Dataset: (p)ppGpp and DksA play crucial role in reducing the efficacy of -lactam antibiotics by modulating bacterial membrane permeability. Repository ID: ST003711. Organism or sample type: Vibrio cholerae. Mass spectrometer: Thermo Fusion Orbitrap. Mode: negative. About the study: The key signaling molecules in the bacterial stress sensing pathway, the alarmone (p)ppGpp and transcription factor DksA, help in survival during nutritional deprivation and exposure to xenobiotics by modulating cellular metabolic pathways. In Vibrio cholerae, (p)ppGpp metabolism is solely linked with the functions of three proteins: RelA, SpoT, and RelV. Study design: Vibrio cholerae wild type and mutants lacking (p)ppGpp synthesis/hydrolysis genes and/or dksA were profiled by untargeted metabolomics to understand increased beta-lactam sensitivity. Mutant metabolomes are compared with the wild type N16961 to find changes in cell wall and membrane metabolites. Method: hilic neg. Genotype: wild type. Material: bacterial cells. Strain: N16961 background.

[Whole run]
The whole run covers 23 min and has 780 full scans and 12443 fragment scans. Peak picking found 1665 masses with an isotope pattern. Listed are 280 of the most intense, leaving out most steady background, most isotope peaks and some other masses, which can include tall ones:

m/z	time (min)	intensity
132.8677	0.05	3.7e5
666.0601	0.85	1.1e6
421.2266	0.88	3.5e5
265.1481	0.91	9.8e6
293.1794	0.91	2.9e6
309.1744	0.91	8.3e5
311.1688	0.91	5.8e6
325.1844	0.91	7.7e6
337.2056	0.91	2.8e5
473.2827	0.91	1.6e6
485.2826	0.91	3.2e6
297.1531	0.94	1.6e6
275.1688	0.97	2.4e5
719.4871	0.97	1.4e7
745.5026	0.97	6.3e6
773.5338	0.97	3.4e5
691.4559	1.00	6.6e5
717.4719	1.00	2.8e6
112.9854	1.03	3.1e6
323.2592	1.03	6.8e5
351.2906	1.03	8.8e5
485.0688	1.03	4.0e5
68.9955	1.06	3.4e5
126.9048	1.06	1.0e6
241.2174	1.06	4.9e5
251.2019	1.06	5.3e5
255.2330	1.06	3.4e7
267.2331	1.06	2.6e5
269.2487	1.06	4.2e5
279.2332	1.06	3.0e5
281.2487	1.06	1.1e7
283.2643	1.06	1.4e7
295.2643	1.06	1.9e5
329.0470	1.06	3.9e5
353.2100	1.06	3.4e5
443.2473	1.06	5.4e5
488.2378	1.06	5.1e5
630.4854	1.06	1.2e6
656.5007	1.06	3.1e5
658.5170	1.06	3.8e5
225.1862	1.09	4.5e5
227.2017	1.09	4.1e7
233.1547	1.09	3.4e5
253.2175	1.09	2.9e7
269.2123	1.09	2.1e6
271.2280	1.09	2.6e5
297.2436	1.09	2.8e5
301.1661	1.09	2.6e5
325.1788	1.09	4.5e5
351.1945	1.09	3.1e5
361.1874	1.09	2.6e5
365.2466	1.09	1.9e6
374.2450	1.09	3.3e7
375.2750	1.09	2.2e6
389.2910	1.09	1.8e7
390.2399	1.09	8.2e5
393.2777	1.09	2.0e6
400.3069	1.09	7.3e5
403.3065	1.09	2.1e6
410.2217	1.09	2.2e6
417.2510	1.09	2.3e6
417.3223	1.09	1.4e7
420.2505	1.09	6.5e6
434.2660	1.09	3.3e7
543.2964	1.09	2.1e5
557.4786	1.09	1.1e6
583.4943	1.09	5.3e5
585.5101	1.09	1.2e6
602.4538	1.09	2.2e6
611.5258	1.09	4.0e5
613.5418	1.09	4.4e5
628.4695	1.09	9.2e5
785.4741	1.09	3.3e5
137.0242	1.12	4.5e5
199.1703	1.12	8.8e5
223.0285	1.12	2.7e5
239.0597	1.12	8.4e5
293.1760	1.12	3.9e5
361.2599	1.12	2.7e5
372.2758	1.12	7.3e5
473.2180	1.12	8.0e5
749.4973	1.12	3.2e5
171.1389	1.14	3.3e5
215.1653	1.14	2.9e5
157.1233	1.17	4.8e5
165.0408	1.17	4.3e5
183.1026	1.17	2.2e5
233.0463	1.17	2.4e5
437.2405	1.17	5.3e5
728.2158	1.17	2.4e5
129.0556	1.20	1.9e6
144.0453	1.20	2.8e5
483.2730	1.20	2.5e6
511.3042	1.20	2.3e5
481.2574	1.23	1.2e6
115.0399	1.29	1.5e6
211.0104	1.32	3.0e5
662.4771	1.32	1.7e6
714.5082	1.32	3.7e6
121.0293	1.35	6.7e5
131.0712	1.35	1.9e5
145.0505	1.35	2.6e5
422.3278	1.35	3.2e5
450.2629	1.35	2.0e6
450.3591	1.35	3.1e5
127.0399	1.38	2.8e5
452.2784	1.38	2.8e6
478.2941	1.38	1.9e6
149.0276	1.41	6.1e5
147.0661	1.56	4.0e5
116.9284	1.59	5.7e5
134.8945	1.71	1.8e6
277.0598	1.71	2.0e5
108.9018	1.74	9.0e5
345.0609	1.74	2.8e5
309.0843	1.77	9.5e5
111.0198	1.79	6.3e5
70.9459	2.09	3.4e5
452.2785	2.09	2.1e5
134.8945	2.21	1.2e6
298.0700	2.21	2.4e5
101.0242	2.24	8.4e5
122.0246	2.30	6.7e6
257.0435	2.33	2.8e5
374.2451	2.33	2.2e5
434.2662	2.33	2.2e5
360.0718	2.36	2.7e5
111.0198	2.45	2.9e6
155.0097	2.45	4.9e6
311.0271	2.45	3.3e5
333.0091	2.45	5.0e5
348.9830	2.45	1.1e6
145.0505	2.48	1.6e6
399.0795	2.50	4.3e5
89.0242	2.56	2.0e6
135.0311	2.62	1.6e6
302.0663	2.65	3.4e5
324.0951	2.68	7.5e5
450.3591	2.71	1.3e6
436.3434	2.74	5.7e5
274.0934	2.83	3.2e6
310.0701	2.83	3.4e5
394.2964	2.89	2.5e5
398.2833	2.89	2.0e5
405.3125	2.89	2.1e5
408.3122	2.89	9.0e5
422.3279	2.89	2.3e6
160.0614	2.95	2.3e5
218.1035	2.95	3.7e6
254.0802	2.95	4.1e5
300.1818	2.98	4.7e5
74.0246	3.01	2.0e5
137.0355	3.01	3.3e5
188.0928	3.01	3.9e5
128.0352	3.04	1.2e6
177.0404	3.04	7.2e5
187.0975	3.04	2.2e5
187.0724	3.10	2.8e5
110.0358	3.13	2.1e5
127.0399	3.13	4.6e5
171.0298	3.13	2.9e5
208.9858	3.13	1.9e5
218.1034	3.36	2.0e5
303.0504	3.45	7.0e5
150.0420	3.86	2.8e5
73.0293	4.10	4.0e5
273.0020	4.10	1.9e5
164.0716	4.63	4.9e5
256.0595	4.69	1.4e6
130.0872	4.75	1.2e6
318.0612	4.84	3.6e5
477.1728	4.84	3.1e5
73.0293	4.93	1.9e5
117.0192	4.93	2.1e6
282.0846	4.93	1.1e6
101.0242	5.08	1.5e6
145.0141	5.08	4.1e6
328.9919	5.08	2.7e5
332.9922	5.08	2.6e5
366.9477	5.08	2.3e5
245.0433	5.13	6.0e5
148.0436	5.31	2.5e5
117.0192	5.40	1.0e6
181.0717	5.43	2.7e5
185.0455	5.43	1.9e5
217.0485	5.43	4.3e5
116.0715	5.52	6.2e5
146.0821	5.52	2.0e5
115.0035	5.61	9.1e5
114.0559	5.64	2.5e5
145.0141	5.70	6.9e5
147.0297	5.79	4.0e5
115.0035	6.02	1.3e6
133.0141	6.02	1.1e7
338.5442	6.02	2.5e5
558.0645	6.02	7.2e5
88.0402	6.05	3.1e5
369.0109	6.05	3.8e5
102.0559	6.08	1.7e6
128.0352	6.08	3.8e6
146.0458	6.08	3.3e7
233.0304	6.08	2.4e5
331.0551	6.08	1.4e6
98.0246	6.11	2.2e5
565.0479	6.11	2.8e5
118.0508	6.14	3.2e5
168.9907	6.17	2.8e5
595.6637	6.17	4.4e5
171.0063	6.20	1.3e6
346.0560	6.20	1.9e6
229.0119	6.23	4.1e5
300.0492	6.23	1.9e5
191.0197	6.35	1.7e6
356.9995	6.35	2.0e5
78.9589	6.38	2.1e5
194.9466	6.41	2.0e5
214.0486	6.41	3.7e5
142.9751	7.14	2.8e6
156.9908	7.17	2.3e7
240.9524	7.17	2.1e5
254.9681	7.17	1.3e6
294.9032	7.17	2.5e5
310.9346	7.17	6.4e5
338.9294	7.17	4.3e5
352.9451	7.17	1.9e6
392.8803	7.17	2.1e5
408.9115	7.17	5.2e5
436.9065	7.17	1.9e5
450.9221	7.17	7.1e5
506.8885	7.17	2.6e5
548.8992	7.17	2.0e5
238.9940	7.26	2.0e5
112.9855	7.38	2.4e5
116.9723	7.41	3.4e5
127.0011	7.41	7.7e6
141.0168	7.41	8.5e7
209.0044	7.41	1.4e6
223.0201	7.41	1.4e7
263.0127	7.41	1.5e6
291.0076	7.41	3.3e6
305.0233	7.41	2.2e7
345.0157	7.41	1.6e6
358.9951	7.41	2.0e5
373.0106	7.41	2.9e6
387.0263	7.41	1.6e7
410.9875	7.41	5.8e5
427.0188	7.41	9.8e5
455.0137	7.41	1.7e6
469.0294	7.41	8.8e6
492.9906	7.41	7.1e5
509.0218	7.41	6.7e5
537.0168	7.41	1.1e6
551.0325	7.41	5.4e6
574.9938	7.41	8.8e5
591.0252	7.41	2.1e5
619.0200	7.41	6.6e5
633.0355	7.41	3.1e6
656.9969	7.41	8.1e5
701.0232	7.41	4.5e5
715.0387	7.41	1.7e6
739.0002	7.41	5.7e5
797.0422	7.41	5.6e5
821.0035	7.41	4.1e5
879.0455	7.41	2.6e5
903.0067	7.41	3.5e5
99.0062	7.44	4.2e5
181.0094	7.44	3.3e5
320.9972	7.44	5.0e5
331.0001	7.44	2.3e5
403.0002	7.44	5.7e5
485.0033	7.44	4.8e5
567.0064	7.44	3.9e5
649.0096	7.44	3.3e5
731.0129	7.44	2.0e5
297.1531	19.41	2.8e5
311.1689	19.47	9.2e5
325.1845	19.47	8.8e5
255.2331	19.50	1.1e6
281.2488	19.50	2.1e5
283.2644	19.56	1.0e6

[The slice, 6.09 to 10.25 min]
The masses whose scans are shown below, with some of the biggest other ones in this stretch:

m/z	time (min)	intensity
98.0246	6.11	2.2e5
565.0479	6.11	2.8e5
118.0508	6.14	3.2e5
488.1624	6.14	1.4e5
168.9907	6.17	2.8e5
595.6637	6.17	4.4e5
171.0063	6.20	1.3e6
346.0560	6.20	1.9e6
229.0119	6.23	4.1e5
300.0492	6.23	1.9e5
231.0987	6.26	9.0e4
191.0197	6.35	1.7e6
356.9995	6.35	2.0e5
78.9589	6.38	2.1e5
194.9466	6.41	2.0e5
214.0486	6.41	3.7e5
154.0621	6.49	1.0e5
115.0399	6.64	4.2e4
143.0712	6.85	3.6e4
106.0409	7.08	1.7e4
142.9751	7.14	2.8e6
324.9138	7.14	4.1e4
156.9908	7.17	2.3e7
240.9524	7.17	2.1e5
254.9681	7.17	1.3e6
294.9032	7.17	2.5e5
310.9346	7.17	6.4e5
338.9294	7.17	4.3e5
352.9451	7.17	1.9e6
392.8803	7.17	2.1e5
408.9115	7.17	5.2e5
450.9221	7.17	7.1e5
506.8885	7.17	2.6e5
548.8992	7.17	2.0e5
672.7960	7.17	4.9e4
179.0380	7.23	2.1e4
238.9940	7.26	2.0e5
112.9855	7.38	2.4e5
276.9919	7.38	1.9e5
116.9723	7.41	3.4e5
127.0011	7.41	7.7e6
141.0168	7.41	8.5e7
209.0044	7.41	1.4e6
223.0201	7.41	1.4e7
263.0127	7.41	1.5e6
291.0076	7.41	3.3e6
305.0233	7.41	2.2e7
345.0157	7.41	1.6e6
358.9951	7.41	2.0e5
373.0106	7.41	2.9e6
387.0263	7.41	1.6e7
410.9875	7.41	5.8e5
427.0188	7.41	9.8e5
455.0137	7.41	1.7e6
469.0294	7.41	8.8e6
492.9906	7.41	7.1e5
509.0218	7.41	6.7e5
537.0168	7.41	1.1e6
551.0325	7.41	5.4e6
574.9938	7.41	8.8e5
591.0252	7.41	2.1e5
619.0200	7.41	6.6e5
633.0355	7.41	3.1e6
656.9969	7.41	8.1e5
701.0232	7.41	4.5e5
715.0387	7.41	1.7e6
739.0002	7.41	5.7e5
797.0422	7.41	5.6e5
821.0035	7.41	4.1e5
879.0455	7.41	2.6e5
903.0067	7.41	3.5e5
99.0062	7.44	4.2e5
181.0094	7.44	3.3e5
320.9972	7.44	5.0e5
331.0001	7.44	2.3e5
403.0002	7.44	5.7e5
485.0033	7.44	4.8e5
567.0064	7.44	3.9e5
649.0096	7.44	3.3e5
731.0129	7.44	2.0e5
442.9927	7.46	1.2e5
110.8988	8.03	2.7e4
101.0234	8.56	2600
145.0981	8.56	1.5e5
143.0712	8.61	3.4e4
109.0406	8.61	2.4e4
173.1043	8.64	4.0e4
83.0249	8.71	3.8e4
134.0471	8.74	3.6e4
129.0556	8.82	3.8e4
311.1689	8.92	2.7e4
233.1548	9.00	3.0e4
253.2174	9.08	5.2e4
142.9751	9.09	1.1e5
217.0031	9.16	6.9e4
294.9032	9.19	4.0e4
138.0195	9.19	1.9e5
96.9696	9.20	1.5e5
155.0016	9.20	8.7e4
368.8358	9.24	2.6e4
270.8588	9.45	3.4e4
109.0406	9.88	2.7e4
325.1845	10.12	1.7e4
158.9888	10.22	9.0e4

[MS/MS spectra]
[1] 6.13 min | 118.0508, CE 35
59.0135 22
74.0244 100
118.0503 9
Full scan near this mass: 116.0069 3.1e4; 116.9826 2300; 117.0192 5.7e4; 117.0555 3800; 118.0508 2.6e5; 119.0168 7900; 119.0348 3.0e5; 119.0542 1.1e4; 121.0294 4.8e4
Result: Ion formula C4H8NO3-; adduct and structure open.
Assigned peaks:
- 118.0503: C4H8NO3- precursor
- 74.0244: C2H4NO2-
- 59.0135: C2H3O2-

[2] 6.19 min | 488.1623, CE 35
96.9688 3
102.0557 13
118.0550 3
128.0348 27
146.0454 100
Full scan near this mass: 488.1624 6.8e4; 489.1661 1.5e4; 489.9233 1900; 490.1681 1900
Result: Candidate ion formulas, none certain: C20H31N3O7PS- 0.21.

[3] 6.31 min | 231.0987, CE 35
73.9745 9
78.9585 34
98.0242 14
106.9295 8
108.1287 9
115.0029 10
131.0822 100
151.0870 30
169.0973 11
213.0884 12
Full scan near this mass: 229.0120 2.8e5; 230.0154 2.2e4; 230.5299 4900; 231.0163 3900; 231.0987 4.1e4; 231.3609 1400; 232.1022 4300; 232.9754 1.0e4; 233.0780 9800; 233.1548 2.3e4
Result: [M-H]- of C9H16N2O5; best candidate, uncertain: N2-Succinyl-ornithine, NCCCC(NC(=O)CCC(=O)O)C(=O)O. Class: Carboxylic acids and derivatives.
Assigned peaks:
- 169.0973: C8H13N2O2-
- 151.0870: C8H11N2O-
- 131.0822: C5H11N2O2-
- 115.0029: C4H3O4-
- 98.0242: C4H4NO2-
Possible structures for C9H16N2O5 [M-H]- (probability):
- N2-Succinyl-ornithine, NCCCC(NC(=O)CCC(=O)O)C(=O)O (57%)
- not listed (43%)

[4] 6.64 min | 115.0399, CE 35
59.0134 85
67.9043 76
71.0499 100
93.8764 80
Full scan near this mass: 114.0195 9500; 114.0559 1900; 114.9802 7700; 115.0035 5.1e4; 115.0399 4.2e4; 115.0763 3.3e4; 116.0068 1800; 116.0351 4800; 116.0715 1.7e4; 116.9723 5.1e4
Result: Ion formula probably C5H7O3-. The spectrum may be mixed.
Assigned peaks:
- 71.0499: C4H7O-
- 59.0134: C2H3O2-

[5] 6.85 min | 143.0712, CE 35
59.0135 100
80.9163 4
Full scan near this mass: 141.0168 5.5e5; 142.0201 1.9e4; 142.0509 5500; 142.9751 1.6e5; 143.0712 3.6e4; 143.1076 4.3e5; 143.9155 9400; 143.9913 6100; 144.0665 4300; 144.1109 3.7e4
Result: C7H11O3-; most likely C7H12O3 as [M-H]-. No structure assigned. The spectrum may be mixed.
Assigned peaks:
- 59.0135: C2H3O2-

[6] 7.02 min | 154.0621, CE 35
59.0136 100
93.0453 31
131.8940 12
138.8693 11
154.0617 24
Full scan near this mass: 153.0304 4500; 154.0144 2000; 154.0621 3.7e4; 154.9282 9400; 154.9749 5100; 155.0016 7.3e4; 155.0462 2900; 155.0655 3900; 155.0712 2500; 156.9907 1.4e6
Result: C6H8N3O2-; most likely C6H9N3O2 as [M-H]-. No structure assigned.
Assigned peaks:
- 154.0617: C6H8N3O2- precursor
- 93.0453: C5H5N2-
- 59.0136: C2H3O2-
Possible structures for C6H9N3O2 [M-H]- (probability):
- histidine, NC(Cc1c[nH]cn1)C(=O)O (26%)
- not listed (74%)

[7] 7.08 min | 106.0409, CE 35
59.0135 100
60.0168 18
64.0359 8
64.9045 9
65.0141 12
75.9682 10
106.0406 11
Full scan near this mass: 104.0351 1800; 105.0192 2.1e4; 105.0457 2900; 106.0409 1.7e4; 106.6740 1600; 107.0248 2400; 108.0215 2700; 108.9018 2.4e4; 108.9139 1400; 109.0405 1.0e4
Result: Ion formula probably C5H4N3-. May be an in-source fragment. Some main peaks are unassigned, so the spectrum may be mixed.

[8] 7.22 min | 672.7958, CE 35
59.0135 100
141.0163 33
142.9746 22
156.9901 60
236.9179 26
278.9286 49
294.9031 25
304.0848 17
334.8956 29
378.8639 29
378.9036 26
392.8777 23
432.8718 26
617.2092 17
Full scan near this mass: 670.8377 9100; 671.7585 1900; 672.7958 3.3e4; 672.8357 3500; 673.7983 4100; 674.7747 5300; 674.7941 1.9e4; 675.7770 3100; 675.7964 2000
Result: Likely inorganic or metal-containing ion.

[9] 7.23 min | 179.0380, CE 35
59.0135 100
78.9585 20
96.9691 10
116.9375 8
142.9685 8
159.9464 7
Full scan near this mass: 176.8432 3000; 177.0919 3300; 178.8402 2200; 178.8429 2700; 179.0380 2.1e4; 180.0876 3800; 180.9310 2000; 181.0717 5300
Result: Candidate ion formulas, none certain: C6H11O4S- 0.21.

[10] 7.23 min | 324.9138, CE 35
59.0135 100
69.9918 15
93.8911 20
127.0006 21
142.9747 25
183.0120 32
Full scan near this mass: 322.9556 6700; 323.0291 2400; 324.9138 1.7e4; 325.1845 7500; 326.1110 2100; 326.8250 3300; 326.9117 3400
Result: Reads as salt cluster ion (C4H8O10PK2-).

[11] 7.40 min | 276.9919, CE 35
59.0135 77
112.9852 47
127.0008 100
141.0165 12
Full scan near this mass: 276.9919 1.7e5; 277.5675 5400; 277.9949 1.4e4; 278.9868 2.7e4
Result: Reads as magnesium adduct ion (MgC15H6O2Cl-).

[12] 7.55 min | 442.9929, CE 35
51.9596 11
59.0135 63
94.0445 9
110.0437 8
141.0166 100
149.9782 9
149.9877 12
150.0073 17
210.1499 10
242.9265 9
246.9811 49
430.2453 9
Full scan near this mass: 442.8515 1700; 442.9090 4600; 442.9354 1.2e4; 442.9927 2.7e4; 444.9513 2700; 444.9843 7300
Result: Reads as salt cluster ion (C10H16O11Na4K-).

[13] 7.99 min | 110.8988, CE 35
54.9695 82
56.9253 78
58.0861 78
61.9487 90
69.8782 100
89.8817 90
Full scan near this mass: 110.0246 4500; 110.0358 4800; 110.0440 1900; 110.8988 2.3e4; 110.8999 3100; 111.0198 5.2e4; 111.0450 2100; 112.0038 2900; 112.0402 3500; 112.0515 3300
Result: Likely inorganic or metal-containing ion. The spectrum may be mixed.

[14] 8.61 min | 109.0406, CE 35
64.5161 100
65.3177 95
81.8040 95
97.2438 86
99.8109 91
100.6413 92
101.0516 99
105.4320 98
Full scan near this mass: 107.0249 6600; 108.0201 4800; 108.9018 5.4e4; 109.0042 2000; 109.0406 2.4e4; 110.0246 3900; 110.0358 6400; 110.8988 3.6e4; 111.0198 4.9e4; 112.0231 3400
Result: Ion formula C5H5N2O-; adduct and structure open. This scan alone may not settle the call. Some main peaks are unassigned, so the spectrum may be mixed. The spectrum may be mixed.

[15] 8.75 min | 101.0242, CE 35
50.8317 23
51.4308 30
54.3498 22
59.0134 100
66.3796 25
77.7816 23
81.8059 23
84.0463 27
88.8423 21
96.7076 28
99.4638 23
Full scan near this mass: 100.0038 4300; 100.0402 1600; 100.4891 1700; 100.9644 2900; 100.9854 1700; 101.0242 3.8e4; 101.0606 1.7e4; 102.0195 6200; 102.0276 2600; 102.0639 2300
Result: Ion formula C4H5O3-; adduct and structure open. This scan alone may not settle the call. Some main peaks are unassigned, so the spectrum may be mixed.

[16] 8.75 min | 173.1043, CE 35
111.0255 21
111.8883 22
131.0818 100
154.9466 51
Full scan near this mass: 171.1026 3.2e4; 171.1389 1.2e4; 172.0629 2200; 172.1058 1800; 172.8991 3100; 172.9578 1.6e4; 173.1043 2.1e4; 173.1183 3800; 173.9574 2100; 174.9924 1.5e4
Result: C6H13N4O2-; most likely C6H14N4O2 as [M-H]-. No structure assigned. This scan alone may not settle the call. The spectrum may be mixed.
Assigned peaks:
- 131.0818: C5H11N2O2-
Possible structures for C6H14N4O2 [M-H]- (probability):
- Arginine, NC(N)=NCCCC(N)C(=O)O (29%)
- not listed (71%)

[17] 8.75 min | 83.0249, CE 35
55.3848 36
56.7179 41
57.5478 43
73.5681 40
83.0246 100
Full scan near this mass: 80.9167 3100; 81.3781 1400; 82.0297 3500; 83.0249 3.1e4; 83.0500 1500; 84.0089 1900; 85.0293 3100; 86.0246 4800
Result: Ion formula probably C3H3N2O-. This scan alone may not settle the call. Some main peaks are unassigned, so the spectrum may be mixed.

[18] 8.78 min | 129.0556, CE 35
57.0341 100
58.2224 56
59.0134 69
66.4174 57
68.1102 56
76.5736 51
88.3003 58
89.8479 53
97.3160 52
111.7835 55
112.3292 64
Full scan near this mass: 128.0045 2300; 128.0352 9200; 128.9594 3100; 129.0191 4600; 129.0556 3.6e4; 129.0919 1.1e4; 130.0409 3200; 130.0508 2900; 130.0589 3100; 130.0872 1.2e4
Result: Ion formula C6H9O3-; adduct and structure open. Some main peaks are unassigned, so the spectrum may be mixed.

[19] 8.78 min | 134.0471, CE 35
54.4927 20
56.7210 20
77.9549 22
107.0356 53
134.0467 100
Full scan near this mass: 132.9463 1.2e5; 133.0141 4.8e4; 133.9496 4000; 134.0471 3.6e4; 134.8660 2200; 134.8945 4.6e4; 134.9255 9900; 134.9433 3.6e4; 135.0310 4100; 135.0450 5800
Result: Ion formula C5H4N5-; adduct and structure open. This scan alone may not settle the call.

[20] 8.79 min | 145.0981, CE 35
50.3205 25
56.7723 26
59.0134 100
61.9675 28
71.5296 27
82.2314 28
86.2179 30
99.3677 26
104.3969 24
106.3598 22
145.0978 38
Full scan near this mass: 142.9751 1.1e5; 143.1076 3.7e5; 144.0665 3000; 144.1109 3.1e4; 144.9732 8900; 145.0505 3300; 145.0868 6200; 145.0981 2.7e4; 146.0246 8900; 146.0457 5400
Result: Ion formula C6H13N2O2-; adduct and structure open. This scan alone may not settle the call. Some main peaks are unassigned, so the spectrum may be mixed.

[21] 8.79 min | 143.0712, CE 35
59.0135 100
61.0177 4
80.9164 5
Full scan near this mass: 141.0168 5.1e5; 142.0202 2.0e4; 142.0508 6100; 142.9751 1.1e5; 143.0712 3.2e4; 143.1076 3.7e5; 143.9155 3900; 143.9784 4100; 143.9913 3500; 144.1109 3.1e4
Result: C7H11O3-; most likely C7H12O3 as [M-H]-. No structure assigned. The spectrum may be mixed.
Assigned peaks:
- 59.0135: C2H3O2-

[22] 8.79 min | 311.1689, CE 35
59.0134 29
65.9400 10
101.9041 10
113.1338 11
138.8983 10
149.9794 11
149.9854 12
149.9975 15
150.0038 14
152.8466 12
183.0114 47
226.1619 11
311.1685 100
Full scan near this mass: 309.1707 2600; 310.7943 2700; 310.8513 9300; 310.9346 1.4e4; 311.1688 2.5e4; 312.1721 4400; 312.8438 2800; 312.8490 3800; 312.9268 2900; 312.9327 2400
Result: Ion formula C17H27O3S-; adduct and structure open. This scan alone may not settle the call. The spectrum may be mixed.

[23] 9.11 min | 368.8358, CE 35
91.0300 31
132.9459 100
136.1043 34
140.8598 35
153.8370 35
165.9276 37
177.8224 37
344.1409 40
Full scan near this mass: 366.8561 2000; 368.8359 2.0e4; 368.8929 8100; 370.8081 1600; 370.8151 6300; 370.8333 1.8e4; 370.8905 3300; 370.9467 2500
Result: Likely inorganic or metal-containing ion.

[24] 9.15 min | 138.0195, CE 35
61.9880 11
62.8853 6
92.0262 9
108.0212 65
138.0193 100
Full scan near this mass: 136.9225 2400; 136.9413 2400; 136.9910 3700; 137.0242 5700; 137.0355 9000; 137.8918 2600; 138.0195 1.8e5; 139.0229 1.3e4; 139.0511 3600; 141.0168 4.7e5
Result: Ion formula C6H4NO3-; adduct and structure open.

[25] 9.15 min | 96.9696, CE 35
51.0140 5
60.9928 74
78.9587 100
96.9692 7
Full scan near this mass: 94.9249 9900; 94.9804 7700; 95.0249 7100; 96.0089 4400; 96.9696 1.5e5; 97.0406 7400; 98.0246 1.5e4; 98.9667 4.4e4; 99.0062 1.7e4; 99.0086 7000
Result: Ion formula probably CH2ClO3-. This scan alone may not settle the call.
Assigned peaks:
- 96.9692: CH2ClO3- precursor
- 78.9587: CClO2-
- 60.9928: CHO3-
Possible structures (probability):
- chloromethanetriol, OC(O)(O)Cl as [M-H]- (25%)
- Carbonic acid, O=C(O)O as [M+Cl]- (6%)
- not listed (69%)

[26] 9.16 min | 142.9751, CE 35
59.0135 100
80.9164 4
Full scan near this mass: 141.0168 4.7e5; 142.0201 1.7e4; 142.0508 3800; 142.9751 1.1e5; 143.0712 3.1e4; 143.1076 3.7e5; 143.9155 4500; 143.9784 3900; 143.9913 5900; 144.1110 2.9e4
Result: Ion formula probably C2H4ClO5-. Another ion of the same compound would help confirm this. The spectrum may be mixed.

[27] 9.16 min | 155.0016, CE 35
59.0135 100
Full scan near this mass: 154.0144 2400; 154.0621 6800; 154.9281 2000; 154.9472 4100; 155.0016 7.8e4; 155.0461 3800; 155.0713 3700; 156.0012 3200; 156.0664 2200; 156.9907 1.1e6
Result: Ion formula probably C3H7O5S-. The call may need more than this one scan.
Assigned peaks:
- 59.0135: C2H3O2-
Possible structures for C3H8O5S [M-H]- (probability):
- LLQ, O=S(=O)(O)CC(O)CO (45%)
- 2,2-dihydroxypropane-1-sulfonic acid, CC(O)(O)CS(=O)(=O)O (3%)
- not listed (52%)

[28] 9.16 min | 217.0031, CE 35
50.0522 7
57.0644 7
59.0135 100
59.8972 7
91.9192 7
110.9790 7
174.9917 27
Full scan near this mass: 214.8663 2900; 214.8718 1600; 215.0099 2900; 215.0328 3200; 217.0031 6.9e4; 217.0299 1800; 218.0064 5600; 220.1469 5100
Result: Mass differences fit C2H2O to 174.9917.

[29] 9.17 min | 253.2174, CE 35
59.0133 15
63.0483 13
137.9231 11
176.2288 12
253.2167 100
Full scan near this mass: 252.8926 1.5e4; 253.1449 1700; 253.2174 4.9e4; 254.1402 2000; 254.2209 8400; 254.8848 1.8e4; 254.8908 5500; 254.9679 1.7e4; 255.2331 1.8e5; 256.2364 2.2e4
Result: Ion formula probably C16H29O2-.

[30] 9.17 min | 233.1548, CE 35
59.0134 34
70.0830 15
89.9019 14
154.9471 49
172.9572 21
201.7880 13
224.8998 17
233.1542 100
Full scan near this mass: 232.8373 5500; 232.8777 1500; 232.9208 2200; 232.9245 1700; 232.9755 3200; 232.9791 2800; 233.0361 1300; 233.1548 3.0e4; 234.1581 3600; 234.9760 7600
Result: Ion formula probably C15H21O2-. This scan alone may not settle the call.

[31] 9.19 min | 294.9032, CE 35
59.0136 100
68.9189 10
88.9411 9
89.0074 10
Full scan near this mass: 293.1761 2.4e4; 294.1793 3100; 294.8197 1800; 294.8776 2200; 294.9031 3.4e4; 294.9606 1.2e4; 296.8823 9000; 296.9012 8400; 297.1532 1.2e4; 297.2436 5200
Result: Reads as salt cluster ion (C4H6O8ClK2-). This scan alone may not settle the call.

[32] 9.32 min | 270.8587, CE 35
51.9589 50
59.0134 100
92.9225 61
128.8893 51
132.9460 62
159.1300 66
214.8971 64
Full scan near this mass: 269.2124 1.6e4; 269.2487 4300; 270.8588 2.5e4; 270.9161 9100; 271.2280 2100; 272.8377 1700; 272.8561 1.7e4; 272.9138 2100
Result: Likely inorganic or metal-containing ion.

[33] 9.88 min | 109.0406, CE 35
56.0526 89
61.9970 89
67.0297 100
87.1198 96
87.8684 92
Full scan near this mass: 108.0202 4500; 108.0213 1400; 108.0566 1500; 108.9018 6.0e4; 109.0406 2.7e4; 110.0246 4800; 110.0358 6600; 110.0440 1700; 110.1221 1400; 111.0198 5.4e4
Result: Ion formula C5H5N2O-; adduct and structure open. This scan alone may not settle the call. Some main peaks are unassigned, so the spectrum may be mixed. The spectrum may be mixed.

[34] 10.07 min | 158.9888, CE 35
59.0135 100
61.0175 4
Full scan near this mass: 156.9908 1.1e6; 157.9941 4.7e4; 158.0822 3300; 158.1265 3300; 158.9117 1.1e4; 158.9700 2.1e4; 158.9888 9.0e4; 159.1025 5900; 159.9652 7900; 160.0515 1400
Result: Candidate ion formulas, none certain: C3H8ClO3S- 0.09.

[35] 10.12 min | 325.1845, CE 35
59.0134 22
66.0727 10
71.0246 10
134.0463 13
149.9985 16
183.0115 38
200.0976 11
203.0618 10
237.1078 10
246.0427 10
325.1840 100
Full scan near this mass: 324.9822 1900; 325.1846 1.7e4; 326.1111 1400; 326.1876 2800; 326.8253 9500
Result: Ion formula probably C18H29O3S-. The call may need more than this one scan.

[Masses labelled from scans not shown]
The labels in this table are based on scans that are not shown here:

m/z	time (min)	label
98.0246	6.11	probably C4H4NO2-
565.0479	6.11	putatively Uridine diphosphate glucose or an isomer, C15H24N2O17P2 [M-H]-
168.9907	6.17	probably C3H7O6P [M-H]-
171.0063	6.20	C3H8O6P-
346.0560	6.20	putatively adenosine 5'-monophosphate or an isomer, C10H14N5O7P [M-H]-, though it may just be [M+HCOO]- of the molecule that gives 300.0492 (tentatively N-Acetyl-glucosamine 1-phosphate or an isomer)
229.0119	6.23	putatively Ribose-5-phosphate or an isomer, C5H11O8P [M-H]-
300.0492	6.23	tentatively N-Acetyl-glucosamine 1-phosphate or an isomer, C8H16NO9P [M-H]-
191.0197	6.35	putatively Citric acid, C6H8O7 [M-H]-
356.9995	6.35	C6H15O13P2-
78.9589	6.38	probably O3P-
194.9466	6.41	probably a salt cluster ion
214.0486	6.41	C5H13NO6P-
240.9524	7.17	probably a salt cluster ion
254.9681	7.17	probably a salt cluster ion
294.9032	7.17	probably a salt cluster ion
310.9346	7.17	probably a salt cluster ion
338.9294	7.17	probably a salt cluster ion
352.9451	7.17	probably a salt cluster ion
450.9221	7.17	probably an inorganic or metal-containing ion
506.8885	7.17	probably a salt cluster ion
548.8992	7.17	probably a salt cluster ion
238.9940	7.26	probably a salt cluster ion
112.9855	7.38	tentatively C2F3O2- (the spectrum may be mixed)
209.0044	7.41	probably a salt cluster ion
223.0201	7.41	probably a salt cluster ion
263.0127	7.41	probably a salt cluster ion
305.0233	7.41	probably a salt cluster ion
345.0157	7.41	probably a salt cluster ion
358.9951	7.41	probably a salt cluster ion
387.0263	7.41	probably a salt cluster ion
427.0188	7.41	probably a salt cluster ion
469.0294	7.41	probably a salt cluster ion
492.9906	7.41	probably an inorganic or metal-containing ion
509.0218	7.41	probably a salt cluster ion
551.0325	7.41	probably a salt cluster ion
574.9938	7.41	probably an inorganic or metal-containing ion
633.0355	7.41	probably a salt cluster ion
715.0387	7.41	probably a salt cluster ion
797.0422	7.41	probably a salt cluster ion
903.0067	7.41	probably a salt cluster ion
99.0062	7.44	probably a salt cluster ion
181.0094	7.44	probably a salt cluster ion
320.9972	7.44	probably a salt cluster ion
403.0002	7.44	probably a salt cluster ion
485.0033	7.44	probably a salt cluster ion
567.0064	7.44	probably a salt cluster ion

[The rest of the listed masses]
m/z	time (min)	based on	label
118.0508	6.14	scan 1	C4H8NO3-
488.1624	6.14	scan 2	unknown
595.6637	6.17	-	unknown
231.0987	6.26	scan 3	tentatively N2-Succinyl-ornithine, C9H16N2O5 [M-H]-
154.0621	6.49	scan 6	probably C6H9N3O2 [M-H]-
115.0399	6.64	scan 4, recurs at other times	tentatively C5H7O3- (the spectrum may be mixed) (perhaps background, or a peak's tail)
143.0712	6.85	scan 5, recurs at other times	probably C7H12O3 [M-H]- (the spectrum may be mixed) (perhaps background, or a peak's tail)
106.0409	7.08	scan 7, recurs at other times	tentatively C5H4N3- (the spectrum may be mixed) (perhaps background, or a peak's tail)
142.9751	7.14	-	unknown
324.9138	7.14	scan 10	probably a salt cluster ion
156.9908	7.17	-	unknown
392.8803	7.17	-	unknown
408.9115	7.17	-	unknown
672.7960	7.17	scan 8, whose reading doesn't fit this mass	unknown
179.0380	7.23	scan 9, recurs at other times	unknown (perhaps background, or a peak's tail)
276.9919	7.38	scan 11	probably a magnesium adduct ion
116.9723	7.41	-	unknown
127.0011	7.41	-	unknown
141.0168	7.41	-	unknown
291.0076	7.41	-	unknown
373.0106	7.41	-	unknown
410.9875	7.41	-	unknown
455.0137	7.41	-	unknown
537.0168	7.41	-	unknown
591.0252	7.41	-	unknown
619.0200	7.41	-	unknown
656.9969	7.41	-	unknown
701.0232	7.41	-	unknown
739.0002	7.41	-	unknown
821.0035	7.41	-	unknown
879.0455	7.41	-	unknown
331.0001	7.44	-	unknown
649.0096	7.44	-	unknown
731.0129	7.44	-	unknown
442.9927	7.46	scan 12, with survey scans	probably an isotope peak of 440.9981
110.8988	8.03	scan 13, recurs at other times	probably an inorganic or metal-containing ion (perhaps background, or a peak's tail)
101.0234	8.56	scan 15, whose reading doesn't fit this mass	unknown
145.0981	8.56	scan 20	probably C6H13N2O2- (the spectrum may be mixed)
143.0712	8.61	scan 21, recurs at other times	probably C7H12O3 [M-H]- (the spectrum may be mixed) (perhaps background, or a peak's tail)
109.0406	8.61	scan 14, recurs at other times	probably C5H5N2O- (the spectrum may be mixed) (perhaps background, or a peak's tail)
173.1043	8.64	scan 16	probably C6H14N4O2 [M-H]- (the spectrum may be mixed)
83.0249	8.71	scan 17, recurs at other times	tentatively C3H3N2O- (the spectrum may be mixed) (perhaps background, or a peak's tail)
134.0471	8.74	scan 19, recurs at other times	probably C5H4N5- (perhaps background, or a peak's tail)
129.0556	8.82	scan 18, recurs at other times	probably C6H9O3- (the spectrum may be mixed) (perhaps background, or a peak's tail)
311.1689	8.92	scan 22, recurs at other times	probably C17H27O3S- (the spectrum may be mixed) (perhaps background, or a peak's tail)
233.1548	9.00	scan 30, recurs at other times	tentatively C15H21O2- (perhaps background, or a peak's tail)
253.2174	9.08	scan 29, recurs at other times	tentatively C16H29O2- (perhaps background, or a peak's tail)
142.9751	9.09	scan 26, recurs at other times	tentatively C2H4ClO5- (the spectrum may be mixed) (perhaps background, or a peak's tail)
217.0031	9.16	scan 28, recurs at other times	unknown (perhaps background, or a peak's tail)
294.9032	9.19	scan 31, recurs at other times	probably a salt cluster ion (perhaps background, or a peak's tail)
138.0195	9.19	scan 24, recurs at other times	probably C6H4NO3- (perhaps background, or a peak's tail)
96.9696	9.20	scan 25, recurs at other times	tentatively CH2ClO3- (perhaps background, or a peak's tail)
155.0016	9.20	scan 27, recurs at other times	tentatively C3H7O5S- (perhaps background, or a peak's tail)
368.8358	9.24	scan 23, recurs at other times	probably an inorganic or metal-containing ion (perhaps background, or a peak's tail)
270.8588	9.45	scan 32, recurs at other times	probably an inorganic or metal-containing ion (perhaps background, or a peak's tail)
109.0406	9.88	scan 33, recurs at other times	probably C5H5N2O- (the spectrum may be mixed) (perhaps background, or a peak's tail)
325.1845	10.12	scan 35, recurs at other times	tentatively C18H29O3S- (perhaps background, or a peak's tail)
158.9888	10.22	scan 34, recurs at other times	unknown (perhaps background, or a peak's tail)